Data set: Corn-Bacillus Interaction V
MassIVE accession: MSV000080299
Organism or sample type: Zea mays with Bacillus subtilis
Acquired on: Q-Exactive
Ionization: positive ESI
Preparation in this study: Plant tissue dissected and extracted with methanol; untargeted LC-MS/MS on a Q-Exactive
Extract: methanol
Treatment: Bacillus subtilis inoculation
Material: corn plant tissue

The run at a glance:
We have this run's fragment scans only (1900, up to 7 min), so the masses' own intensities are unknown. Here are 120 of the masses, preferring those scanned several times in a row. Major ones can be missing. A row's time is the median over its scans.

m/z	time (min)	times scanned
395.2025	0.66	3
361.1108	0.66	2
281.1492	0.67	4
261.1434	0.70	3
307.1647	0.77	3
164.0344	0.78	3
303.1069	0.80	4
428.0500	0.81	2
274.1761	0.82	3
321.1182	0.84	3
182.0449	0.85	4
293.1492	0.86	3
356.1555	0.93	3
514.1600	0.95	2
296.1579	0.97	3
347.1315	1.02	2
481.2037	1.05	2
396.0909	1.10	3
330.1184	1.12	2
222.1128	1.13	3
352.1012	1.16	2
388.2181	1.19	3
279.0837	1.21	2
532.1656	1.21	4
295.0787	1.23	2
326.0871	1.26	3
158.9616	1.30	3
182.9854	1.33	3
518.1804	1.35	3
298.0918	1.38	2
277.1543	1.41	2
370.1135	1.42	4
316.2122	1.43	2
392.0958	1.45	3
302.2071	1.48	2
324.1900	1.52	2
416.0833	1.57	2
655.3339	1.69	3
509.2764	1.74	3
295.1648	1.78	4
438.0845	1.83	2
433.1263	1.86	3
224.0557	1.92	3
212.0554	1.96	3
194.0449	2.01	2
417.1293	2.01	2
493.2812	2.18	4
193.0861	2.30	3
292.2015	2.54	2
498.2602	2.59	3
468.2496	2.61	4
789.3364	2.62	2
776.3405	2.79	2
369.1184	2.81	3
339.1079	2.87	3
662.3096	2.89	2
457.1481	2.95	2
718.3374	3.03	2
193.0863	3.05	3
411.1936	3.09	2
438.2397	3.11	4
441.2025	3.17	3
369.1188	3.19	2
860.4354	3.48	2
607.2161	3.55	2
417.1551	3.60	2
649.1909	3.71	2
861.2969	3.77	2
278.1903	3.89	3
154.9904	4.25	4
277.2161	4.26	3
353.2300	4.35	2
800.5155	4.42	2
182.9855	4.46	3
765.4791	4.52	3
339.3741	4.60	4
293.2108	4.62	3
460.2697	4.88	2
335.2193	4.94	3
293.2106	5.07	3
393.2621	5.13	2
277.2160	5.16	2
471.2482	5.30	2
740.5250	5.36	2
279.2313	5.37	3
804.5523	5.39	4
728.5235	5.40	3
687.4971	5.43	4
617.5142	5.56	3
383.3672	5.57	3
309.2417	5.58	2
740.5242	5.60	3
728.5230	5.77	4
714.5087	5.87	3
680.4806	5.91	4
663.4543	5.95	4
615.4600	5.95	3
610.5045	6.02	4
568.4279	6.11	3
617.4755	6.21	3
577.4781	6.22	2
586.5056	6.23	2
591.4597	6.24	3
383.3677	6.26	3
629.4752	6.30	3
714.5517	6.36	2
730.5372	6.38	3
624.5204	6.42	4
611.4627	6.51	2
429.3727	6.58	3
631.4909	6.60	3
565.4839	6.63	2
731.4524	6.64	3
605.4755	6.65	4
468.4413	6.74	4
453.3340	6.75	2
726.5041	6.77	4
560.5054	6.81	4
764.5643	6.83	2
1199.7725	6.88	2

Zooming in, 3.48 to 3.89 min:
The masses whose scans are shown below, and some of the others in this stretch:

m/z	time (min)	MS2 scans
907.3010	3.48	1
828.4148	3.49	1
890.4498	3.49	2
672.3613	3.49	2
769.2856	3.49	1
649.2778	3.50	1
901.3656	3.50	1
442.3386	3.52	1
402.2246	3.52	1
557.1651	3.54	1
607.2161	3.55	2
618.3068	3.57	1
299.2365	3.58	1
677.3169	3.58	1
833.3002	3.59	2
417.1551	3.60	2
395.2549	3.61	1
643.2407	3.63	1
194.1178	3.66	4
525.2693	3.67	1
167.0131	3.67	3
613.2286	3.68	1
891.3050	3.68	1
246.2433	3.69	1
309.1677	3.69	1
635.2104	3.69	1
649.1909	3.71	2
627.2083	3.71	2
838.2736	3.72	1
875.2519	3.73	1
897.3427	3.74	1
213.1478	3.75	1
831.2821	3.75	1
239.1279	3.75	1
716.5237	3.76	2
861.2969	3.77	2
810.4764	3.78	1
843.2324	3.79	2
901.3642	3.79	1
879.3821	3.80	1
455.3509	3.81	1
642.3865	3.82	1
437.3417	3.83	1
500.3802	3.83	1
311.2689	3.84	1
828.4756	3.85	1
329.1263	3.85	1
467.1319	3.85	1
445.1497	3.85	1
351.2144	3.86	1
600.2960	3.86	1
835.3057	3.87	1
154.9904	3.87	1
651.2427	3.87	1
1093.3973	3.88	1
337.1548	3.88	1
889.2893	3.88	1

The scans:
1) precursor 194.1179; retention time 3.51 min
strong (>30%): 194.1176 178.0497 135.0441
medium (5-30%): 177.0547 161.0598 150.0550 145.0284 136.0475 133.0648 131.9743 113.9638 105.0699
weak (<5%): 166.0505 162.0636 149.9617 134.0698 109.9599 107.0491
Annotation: Neutral losses: C3H9N to 135.0441. C11H16NO2+; most likely C11H15NO2 as [M+H]+. No structure assigned.

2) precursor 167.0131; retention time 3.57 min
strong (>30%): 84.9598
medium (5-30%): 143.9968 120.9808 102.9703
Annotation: Likely inorganic or metal-containing ion. Estimated probability 0.80.

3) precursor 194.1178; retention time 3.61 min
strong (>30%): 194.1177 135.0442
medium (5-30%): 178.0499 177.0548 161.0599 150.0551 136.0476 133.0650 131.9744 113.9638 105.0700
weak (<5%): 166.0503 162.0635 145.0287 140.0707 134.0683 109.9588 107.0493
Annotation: Neutral losses: C3H9N to 135.0442. C11H16NO2+; most likely C11H15NO2 as [M+H]+. No structure assigned. Estimated probability 0.71.

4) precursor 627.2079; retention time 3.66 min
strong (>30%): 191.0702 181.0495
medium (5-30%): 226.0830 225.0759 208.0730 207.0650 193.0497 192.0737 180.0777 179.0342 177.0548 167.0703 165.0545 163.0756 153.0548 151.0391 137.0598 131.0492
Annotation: Level 3: related to the [M+H]+ ion of HDPP-syringaresinol, COc1cc(C(=O)C(CO)Oc2c(OC)cc(C3OCC4C(c5cc(OC)c(O)c(OC)c5)OCC34)cc2OC)cc(OC)c1O, with -CH4 (-16.0313 Da). (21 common, 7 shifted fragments) That gives C32H34O13 ([M+H]+). The formula is firmer than the structure.

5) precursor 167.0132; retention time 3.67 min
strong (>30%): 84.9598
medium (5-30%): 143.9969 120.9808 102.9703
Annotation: Likely inorganic or metal-containing ion. Estimated probability 0.80.

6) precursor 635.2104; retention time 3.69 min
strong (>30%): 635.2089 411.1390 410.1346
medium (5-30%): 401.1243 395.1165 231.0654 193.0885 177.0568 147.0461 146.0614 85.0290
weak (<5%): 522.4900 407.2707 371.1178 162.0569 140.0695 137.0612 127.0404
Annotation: C32H36NaO12+; most likely C32H36O12 as [M+Na]+. No structure assigned. Estimated probability 0.85.

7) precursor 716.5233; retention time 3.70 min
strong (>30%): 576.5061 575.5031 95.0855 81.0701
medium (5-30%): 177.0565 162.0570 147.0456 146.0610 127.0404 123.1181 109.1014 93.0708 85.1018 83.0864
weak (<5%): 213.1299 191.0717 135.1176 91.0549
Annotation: PE 34:2, C39H74NO8P, [M+H]+; phosphatidylethanolamine by its class-specific fragments. Only the total of carbons and double bonds is known.

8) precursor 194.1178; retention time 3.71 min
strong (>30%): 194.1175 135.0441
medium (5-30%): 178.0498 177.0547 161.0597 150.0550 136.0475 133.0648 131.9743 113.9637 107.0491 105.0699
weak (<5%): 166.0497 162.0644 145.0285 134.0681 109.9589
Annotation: Neutral losses: C3H9N to 135.0441. C11H16NO2+; most likely C11H15NO2 as [M+H]+. No structure assigned. Estimated probability 0.72.

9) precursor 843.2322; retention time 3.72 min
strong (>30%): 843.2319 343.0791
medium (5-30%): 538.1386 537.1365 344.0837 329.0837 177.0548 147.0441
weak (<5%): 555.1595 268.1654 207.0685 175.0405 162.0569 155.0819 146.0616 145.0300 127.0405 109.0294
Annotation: Smiglaside C (Not validated), COc1cc(C=CC(=O)OCC2OC(CO)(OC3OC(COC(C)=O)C(OC(C)=O)C(O)C3OC(C)=O)C(OC(=O)C=Cc3ccc(O)c(OC)c3)C2O)ccc1O or a close isomer (C38H44O20, [M+Na]+). Estimated probability 0.92.
Ranked candidates for C38H44O20 [M+Na]+:
  Smiglaside C (Not validated), COc1cc(C=CC(=O)OCC2OC(CO)(OC3OC(COC(C)=O)C(OC(C)=O)C(O)C3OC(C)=O)C(OC(=O)C=Cc3ccc(O)c(OC)c3)C2O)ccc1O 41%
  COc1cc(C=CC(=O)OCC2OC(COC(C)=O)(OC3OC(COC(C)=O)C(O)C(O)C3OC(C)=O)C(OC(=O)C=Cc3ccc(O)c(OC)c3)C2O)ccc1O 4%
  none of these 55%

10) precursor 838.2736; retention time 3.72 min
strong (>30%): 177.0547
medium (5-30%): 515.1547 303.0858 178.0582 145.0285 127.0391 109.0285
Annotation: Smiglaside C (Not validated), COc1cc(C=CC(=O)OCC2OC(CO)(OC3OC(COC(C)=O)C(OC(C)=O)C(O)C3OC(C)=O)C(OC(=O)C=Cc3ccc(O)c(OC)c3)C2O)ccc1O or a close isomer (C38H44O20, [M+NH4]+). Estimated probability 0.98.
Ranked candidates for C38H44O20 [M+NH4]+:
  Smiglaside C (Not validated), COc1cc(C=CC(=O)OCC2OC(CO)(OC3OC(COC(C)=O)C(OC(C)=O)C(O)C3OC(C)=O)C(OC(=O)C=Cc3ccc(O)c(OC)c3)C2O)ccc1O 35%
  COc1cc(C=CC(=O)OCC2OC(COC(C)=O)(OC3OC(COC(C)=O)C(O)C(O)C3O)C(OC(=O)C=Cc3ccc(O)c(OC)c3)C2OC(C)=O)ccc1O 3%
  none of these 62%

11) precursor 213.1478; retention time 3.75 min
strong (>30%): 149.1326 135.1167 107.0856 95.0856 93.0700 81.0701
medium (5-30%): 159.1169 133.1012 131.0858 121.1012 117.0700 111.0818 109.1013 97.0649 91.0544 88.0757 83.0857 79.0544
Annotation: Composition C12H21O3+; not identified further. Estimated probability 1.00.

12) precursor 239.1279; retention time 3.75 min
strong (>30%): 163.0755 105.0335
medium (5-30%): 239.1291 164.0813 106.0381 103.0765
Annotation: C13H19O4+; most likely C13H18O4 as [M+H]+. No structure assigned. Estimated probability 0.95.

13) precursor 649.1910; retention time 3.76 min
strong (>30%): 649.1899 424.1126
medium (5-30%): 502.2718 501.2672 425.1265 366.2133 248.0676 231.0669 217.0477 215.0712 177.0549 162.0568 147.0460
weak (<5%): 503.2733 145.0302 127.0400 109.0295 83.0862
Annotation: Elutes with scan 4, and the two masses fit one molecule, C32H34O13, as [M+H]+ there and [M+Na]+ here. So this ion is probably C32H34NaO13+.

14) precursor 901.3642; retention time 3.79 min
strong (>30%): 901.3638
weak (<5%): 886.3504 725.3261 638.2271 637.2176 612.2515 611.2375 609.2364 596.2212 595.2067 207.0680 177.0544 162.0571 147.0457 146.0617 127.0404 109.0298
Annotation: C48H54N4NaO12+; most likely C48H54N4O12 as [M+Na]+. No structure assigned. Another ion of the same compound would help confirm this. Estimated probability 0.83.

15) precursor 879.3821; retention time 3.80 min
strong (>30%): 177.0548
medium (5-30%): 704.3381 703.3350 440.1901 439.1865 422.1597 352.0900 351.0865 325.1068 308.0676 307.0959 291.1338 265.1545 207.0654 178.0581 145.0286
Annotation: Appears at about the same time as scan 14, and the two masses fit one molecule, C48H54N4O12, as [M+Na]+ there and [M+H]+ here. The ion is then C48H55N4O12+.

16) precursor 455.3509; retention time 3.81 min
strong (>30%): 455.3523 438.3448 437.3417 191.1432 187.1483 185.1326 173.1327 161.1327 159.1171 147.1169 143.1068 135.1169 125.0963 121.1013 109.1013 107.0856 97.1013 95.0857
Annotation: Composition C30H47O3+; not identified further. Estimated probability 1.00.

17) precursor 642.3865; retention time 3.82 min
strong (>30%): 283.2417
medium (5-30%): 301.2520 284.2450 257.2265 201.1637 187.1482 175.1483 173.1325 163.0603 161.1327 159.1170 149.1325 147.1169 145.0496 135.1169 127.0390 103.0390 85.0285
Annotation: C33H56NO11+; most likely C33H52O11 as [M+NH4]+. No structure assigned. Estimated probability 0.95.

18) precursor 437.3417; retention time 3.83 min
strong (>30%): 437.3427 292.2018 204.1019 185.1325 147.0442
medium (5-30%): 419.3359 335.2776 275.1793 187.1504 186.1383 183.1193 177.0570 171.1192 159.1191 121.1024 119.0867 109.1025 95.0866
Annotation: Composition C30H45O2+; not identified further. Another ion of the same compound would help confirm this.

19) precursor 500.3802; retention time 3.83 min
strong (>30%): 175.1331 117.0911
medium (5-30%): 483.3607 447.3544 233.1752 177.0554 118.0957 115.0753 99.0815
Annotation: Likely PPG (8), CC(O)COC(C)COC(C)COC(C)COC(C)COC(C)COC(C)COC(C)CO (C24H50O9, [M+NH4]+). Estimated probability 0.76. Likely class: Organooxygen compounds.
Ranked candidates for C24H50O9 [M+NH4]+:
  PPG (8), CC(O)COC(C)COC(C)COC(C)COC(C)COC(C)COC(C)COC(C)CO 76%
  OCCCOCCCOCCCOCCCOCCCOCCCOCCCOCCCO 5%
  CC(O)COC(C)COC(C)COC(C)COCC(C)OCC(C)OCC(C)OCC(C)O 4%
  none of these 15%

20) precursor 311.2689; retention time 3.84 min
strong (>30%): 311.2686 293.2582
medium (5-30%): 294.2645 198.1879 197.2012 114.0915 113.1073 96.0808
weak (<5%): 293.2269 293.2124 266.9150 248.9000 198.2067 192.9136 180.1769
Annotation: Composition C18H35N2O2+; not identified further. Estimated probability 0.97.
Ranked candidates for C18H34N2O2 [M+H]+:
  1,8-diazacycloicosane-2,9-dione, O=C1CCCCCCCCCCCNC(=O)CCCCCN1 43%
  none of these 57%

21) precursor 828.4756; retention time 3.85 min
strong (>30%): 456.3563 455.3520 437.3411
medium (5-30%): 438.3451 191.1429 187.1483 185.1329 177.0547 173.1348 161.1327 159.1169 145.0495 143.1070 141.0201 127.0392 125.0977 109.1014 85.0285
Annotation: Composition C42H70NO15+; not identified further. Estimated probability 0.93.

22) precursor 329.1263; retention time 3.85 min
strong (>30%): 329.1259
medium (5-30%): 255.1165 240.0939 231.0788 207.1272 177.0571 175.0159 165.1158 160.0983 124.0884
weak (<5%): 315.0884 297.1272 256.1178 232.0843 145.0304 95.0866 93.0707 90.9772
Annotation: C19H18N2NaO2+; most likely C19H18N2O2 as [M+Na]+. No structure assigned. Another ion of the same compound would help confirm this. Estimated probability 0.90.

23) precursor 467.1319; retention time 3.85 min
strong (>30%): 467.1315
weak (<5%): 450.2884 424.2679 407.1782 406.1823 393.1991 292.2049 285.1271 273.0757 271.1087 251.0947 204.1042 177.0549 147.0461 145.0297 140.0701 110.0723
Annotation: Composition C23H24NaO9+; not identified further. Another ion of the same compound would help confirm this.

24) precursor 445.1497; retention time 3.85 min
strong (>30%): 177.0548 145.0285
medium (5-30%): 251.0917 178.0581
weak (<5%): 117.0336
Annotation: [M+H]+ of C23H24O9; best candidate, uncertain: Diferuloyl glycerol, COc1cc(C=CC(=O)OCC(O)COC(=O)C=Cc2ccc(O)c(OC)c2)ccc1O. Estimated probability 0.61.
Ranked candidates for C23H24O9 [M+H]+:
  Diferuloyl glycerol, COc1cc(C=CC(=O)OCC(O)COC(=O)C=Cc2ccc(O)c(OC)c2)ccc1O 61%
  1,2-diferuloyl-glycerol, COc1cc(C=CC(=O)OCC(CO)OC(=O)C=Cc2ccc(O)c(OC)c2)ccc1O 26%
  none of these 13%

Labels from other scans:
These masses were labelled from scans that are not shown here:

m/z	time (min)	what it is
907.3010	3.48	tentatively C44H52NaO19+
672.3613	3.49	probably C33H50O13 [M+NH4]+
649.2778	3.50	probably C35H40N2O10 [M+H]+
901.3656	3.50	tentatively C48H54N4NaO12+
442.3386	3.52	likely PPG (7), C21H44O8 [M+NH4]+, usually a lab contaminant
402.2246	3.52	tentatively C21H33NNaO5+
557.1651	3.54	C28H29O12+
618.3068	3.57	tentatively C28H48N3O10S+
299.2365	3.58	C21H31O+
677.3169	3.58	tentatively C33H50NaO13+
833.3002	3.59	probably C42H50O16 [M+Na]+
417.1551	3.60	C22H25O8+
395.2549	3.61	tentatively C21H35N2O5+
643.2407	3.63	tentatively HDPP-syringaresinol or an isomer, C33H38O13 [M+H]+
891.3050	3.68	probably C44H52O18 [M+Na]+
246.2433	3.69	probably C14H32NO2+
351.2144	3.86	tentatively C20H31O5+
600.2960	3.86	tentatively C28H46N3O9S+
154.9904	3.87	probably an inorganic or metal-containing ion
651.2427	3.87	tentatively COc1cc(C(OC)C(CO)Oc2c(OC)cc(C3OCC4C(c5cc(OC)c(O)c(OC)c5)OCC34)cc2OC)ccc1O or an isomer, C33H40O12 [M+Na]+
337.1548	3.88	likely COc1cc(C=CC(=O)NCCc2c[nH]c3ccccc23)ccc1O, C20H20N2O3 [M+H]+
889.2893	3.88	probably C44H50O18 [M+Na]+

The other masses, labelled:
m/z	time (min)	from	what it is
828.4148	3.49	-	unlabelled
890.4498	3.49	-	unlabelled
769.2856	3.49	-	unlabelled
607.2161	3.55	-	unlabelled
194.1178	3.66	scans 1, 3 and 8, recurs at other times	probably C11H15NO2 [M+H]+ (perhaps background, or a peak's tail)
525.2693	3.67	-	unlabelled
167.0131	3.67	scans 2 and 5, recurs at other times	probably an inorganic or metal-containing ion (perhaps background, or a peak's tail)
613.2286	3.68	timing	probably [M+H]+ of the molecule that gives 635.2104 (C32H36O12)
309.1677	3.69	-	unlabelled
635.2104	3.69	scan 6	probably C32H36O12 [M+Na]+
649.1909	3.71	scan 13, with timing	probably [M+Na]+ of the molecule that gives 627.2083 (C32H34O13)
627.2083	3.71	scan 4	probably C32H34O13 [M+H]+
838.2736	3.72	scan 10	Smiglaside C (Not validated) or an isomer, C38H44O20 [M+NH4]+
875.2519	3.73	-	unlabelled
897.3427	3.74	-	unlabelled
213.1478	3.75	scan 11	C12H21O3+
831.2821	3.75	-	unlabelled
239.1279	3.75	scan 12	probably C13H18O4 [M+H]+
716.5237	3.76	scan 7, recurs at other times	PE 34:2, C39H74NO8P [M+H]+ (perhaps background, or a peak's tail)
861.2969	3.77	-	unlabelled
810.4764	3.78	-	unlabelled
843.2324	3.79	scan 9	Smiglaside C (Not validated) or an isomer, C38H44O20 [M+Na]+
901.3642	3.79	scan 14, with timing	probably [M+Na]+ of the molecule that gives 879.3821 (C48H54N4O12)
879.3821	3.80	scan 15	probably C48H54N4O12 [M+H]+
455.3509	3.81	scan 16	C30H47O3+
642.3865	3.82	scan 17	probably C33H52O11 [M+NH4]+
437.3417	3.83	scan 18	probably C30H45O2+
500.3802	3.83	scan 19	likely PPG (8), C24H50O9 [M+NH4]+, usually a lab contaminant
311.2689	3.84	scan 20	C18H35N2O2+
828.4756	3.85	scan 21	C42H70NO15+
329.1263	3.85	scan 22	probably C19H18N2O2 [M+Na]+
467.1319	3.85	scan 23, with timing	probably [M+Na]+ of the molecule that gives 445.1497 (tentatively Diferuloyl glycerol)
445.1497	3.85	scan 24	tentatively Diferuloyl glycerol, C23H24O9 [M+H]+
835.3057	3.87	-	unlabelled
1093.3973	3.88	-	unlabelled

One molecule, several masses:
- At 3.69 min, 2 masses probably come from one molecule, C32H36O12: 635.2104 [M+Na]+ and 613.2286 [M+H]+.
- At 3.71 min, 2 masses probably come from one molecule, C32H34O13: 627.2083 [M+H]+ and 649.1909 [M+Na]+.
- At 3.80 min, 2 masses probably come from one molecule, C48H54N4O12: 879.3821 [M+H]+ and 901.3642 [M+Na]+.
- At 3.85 min, 2 masses probably come from one molecule, tentatively Diferuloyl glycerol (C23H24O9): 445.1497 [M+H]+ and 467.1319 [M+Na]+.